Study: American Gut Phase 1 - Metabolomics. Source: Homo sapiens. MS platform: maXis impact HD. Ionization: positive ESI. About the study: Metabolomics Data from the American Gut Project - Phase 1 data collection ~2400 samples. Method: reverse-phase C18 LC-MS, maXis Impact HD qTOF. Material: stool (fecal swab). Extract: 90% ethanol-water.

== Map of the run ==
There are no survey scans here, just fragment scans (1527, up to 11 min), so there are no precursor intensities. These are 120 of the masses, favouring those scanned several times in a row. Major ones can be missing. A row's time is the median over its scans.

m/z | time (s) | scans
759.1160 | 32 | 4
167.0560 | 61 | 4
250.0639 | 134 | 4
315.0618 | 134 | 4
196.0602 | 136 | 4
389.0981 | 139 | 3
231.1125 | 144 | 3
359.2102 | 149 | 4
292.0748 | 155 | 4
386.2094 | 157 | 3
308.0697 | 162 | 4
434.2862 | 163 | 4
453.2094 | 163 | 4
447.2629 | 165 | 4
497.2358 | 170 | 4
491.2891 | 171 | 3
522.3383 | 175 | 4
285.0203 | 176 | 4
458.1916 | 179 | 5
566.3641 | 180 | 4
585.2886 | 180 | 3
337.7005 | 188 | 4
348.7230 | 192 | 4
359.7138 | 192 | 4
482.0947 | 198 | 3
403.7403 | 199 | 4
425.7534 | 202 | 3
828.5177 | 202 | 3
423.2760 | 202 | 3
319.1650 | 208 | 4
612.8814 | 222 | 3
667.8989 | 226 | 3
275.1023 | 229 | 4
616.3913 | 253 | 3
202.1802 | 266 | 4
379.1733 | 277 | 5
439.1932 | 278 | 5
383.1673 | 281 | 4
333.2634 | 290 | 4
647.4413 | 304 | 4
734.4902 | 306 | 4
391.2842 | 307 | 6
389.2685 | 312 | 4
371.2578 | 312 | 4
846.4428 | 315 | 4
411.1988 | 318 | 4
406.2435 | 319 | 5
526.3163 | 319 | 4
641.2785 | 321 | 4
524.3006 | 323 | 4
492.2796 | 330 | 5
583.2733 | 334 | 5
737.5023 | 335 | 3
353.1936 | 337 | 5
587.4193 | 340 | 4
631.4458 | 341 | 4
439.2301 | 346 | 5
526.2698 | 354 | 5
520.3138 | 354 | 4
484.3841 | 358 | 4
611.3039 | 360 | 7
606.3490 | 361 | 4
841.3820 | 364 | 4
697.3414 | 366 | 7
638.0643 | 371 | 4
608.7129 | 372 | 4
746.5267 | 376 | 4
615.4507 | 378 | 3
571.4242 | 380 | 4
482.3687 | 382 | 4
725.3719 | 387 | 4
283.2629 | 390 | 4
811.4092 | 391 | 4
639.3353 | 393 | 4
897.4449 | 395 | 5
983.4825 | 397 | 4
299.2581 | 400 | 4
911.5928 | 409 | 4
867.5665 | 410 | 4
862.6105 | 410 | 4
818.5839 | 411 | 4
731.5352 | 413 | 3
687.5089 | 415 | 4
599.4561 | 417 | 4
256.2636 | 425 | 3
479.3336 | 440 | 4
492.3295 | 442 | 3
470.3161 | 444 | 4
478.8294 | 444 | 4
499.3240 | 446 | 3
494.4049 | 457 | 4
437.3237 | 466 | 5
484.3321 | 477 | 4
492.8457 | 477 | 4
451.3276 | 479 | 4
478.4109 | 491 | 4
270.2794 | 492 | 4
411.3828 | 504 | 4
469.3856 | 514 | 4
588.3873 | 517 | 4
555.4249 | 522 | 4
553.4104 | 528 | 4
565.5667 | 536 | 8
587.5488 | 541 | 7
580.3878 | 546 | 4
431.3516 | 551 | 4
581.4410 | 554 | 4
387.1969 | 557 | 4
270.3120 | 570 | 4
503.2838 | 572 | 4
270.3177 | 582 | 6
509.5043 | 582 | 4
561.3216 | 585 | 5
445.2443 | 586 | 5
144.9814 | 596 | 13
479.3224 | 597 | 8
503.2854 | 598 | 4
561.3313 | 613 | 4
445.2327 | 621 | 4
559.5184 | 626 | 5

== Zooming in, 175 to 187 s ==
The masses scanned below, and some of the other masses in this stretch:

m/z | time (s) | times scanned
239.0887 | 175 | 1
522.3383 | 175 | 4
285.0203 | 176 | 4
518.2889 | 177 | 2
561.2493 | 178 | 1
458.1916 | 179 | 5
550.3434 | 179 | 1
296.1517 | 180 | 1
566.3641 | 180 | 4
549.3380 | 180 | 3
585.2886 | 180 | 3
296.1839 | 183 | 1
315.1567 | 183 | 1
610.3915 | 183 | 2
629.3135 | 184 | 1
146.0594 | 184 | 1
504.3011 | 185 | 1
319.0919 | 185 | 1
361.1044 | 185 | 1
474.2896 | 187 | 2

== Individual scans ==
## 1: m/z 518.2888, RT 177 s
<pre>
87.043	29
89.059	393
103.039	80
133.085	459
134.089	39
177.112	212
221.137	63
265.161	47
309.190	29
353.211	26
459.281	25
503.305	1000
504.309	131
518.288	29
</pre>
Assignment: Small ions: 103.039 C4H7O3+, 89.059 C4H9O2+. Often a marker: 89.059 (polyethylene glycol unit); isomers are possible. No formula scored well. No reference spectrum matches.

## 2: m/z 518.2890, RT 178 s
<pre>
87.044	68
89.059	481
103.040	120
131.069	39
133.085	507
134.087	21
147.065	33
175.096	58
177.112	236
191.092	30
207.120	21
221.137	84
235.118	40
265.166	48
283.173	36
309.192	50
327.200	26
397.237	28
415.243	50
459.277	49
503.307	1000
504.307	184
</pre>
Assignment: Small ions: 89.059 C4H9O2+, 87.044 C4H7O2+. Often a marker: 89.059 (polyethylene glycol unit); isomers are possible. No formula scored well. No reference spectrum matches.

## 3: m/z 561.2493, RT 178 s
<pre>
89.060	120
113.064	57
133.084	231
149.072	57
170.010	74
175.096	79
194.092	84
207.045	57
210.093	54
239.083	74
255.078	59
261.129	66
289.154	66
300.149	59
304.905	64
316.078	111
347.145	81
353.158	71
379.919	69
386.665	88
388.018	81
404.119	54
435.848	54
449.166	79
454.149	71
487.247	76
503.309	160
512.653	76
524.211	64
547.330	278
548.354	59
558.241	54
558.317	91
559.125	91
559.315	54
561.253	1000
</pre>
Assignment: Losses from the precursor: C2H2O3 to 487.247. Small ions: 89.060 C4H9O2+. Often a marker: 89.060 (polyethylene glycol unit); isomers are possible. No formula scored well. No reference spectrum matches.

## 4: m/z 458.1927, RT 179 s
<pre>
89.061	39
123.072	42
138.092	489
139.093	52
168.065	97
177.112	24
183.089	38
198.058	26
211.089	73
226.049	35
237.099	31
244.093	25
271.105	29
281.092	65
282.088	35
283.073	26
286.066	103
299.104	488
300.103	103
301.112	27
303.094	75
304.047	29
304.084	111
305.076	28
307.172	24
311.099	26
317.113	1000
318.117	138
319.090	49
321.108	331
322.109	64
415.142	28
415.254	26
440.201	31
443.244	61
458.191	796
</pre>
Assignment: Best ion formula, uncertain: C23H28N3O7+.
Peaks:
- m/z 458.191 C23H28N3O7+ (precursor)
- m/z 321.108 C15H17N2O6+
- m/z 319.090 C15H15N2O6+
- m/z 317.113 C16H17N2O5+
- m/z 300.103 C20H14NO2+
- m/z 299.104 C16H15N2O4+
- m/z 286.066 C10H12N3O7+
- m/z 281.092 C16H13N2O3+
- m/z 168.065 C8H10NO3+
- m/z 138.092 C8H12NO+

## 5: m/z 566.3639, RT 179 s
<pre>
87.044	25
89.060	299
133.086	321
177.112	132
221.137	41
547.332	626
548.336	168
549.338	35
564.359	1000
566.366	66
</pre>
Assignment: Small ions: 133.086 C6H13O3+, 89.060 C4H9O2+. Often a marker: 133.086 (polyethylene glycol unit), 89.060 (polyethylene glycol unit); isomers are possible. No formula scored well. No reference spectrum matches.

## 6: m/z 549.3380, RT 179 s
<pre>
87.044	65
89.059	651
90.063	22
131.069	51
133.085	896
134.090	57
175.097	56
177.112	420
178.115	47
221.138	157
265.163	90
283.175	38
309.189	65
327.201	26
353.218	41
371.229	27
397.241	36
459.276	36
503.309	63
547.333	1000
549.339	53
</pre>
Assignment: Small ions: 89.059 C4H9O2+, 87.044 C4H7O2+. Often a marker: 89.059 (polyethylene glycol unit); isomers are possible. No formula scored well. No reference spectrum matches.

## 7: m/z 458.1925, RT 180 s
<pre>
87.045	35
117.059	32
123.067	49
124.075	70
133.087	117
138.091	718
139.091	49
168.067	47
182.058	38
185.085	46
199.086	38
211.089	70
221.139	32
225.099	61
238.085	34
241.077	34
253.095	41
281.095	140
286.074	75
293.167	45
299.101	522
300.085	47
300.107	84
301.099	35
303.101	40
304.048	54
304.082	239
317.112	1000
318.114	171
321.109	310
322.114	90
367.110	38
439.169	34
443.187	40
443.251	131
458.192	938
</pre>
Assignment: Best ion formula, uncertain: C23H28N3O7+.
Peaks:
- m/z 458.192 C23H28N3O7+ (precursor)
- m/z 317.112 C16H17N2O5+
- m/z 304.082 C15H14NO6+
- m/z 300.085 C16H14NO5+
- m/z 299.101 C16H15N2O4+
- m/z 281.095 C21H13O+
- m/z 138.091 C8H12NO+
- m/z 124.075 C7H10NO+

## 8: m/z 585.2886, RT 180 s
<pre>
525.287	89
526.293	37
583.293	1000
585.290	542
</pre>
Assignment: Best ion formula, uncertain: C24H50KO13+. Another ion of the same compound would help confirm this. Some main peaks are unassigned, so the spectrum may be mixed.

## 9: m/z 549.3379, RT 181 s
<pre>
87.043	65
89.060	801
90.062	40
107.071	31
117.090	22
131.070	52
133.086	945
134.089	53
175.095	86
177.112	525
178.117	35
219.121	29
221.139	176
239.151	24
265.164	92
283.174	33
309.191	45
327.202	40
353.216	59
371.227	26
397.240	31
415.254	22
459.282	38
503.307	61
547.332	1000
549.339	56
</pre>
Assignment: Small ions: 89.060 C4H9O2+, 87.043 C4H7O2+. Often a marker: 89.060 (polyethylene glycol unit); isomers are possible. No formula scored well. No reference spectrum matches.

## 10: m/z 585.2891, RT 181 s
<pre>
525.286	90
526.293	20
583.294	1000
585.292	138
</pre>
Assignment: Best ion formula, uncertain: C24H50KO13+. Another ion of the same compound would help confirm this. Some main peaks are unassigned, so the spectrum may be mixed.

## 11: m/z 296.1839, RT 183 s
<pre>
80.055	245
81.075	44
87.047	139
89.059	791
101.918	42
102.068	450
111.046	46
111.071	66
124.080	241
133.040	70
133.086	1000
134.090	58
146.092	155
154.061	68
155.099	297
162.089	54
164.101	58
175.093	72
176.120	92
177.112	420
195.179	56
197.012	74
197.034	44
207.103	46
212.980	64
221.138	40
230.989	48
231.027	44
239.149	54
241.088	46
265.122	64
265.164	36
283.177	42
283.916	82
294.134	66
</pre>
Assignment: Small ions: 146.092 C5H12N3O2+, 133.086 C6H13O3+, 89.059 C4H9O2+. Often a marker: 133.086 (polyethylene glycol unit), 89.059 (polyethylene glycol unit); isomers are possible. Ranked ion formulas (unconfirmed): C16H26NO4+ 0.21. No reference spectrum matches.

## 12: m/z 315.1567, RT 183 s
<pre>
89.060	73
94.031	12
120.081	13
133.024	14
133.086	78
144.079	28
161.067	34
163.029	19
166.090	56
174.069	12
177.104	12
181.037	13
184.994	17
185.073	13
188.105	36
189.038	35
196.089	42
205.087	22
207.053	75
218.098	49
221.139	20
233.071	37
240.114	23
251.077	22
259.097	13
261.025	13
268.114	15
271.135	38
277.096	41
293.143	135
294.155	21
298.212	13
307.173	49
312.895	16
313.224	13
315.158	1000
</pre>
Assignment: Best ion formula, uncertain: C19H23O4+. A better scan would help confirm this.

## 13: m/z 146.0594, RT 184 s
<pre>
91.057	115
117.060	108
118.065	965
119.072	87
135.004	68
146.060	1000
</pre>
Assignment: Best ion formula, uncertain: C9H8NO+. A better scan would help confirm this.
Peaks:
- m/z 146.060 C9H8NO+ (precursor)
- m/z 118.065 C8H8N+ loss of CO

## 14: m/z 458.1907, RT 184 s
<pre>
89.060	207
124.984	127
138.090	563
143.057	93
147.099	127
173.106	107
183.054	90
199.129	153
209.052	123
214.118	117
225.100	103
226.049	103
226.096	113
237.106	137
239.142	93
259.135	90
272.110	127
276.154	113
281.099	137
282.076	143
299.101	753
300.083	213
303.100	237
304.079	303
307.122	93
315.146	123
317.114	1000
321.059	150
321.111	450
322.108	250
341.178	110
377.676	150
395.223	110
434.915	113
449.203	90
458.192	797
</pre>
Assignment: Best ion formula, uncertain: C23H28N3O7+. A better scan would help confirm this.
Peaks:
- m/z 458.192 C23H28N3O7+ (precursor)
- m/z 322.108 C19H16NO4+
- m/z 321.111 C20H17O4+
- m/z 321.059 C13H11N3O7+•
- m/z 317.114 C16H17N2O5+
- m/z 315.146 C18H21NO4+•
- m/z 307.122 C22H15N2+
- m/z 303.100 C20H15O3+
- m/z 300.083 C11H14N3O7+
- m/z 299.101 C16H15N2O4+
- m/z 282.076 C16H12NO4+
- m/z 281.099 C12H15N3O5+•
- m/z 276.154 C11H22N3O5+
- m/z 239.142 C17H19O+
- m/z 226.096 C13H12N3O+
- m/z 226.049 C13H8NO3+
- m/z 225.100 C11H15NO4+•
- m/z 214.118 C9H16N3O3+
- m/z 183.054 C11H7N2O+
- m/z 173.106 C11H13N2+
- m/z 89.060 C4H9O2+

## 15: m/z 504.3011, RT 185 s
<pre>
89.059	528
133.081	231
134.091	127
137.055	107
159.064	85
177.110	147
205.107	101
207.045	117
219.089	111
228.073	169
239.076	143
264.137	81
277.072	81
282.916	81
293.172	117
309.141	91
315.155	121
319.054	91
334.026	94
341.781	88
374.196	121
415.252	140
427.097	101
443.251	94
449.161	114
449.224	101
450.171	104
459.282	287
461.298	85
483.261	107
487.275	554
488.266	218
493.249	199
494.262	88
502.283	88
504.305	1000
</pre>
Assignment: Losses from the precursor: NH3 to 487.275. Small ions: 89.059 C4H9O2+. Often a marker: 89.059 (polyethylene glycol unit); isomers are possible. No formula scored well. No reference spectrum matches.

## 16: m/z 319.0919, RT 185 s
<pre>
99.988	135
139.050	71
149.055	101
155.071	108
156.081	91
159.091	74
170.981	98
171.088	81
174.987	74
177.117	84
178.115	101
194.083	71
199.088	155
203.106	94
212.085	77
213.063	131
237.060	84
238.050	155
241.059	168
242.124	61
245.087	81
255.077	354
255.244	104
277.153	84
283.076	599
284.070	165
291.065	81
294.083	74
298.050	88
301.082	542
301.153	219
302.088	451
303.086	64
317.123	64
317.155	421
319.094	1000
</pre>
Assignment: Best ion formula, uncertain: C15H15N2O6+. A better scan would help confirm this.

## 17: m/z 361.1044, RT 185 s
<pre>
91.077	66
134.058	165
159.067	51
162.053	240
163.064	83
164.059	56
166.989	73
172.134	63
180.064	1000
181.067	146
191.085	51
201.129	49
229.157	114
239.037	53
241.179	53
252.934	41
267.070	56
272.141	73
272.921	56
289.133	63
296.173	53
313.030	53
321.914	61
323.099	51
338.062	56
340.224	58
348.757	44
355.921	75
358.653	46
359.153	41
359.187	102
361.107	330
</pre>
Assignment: Best ion formula, uncertain: C17H17N2O7+. A better scan would help confirm this.

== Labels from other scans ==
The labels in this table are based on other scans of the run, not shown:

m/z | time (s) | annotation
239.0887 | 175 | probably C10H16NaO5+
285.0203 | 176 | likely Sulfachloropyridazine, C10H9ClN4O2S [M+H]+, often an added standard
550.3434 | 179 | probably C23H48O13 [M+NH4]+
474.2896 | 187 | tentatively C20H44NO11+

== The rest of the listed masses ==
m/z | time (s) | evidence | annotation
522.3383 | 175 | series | likely an ethoxylated polymer, in a series with steps of C2H4O
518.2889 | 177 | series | likely an ethoxylated polymer, in a series with steps of C2H4O
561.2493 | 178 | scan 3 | unlabelled
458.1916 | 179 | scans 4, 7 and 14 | tentatively C23H28N3O7+
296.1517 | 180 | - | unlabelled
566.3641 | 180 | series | likely an ethoxylated polymer, in a series with steps of C2H4O
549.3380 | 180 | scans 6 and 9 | unlabelled
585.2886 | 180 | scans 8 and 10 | tentatively C24H50KO13+ (the spectrum may be mixed), in a PEG-type series, so probably a contaminant
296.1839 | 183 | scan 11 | unlabelled
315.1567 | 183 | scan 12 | tentatively C19H23O4+
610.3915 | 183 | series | likely an ethoxylated polymer, in a series with steps of C2H4O
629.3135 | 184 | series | likely an ethoxylated polymer, in a series with steps of C2H4O
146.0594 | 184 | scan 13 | tentatively C9H8NO+
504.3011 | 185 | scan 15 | unlabelled
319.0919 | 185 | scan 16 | tentatively C15H15N2O6+
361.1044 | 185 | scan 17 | tentatively C17H17N2O7+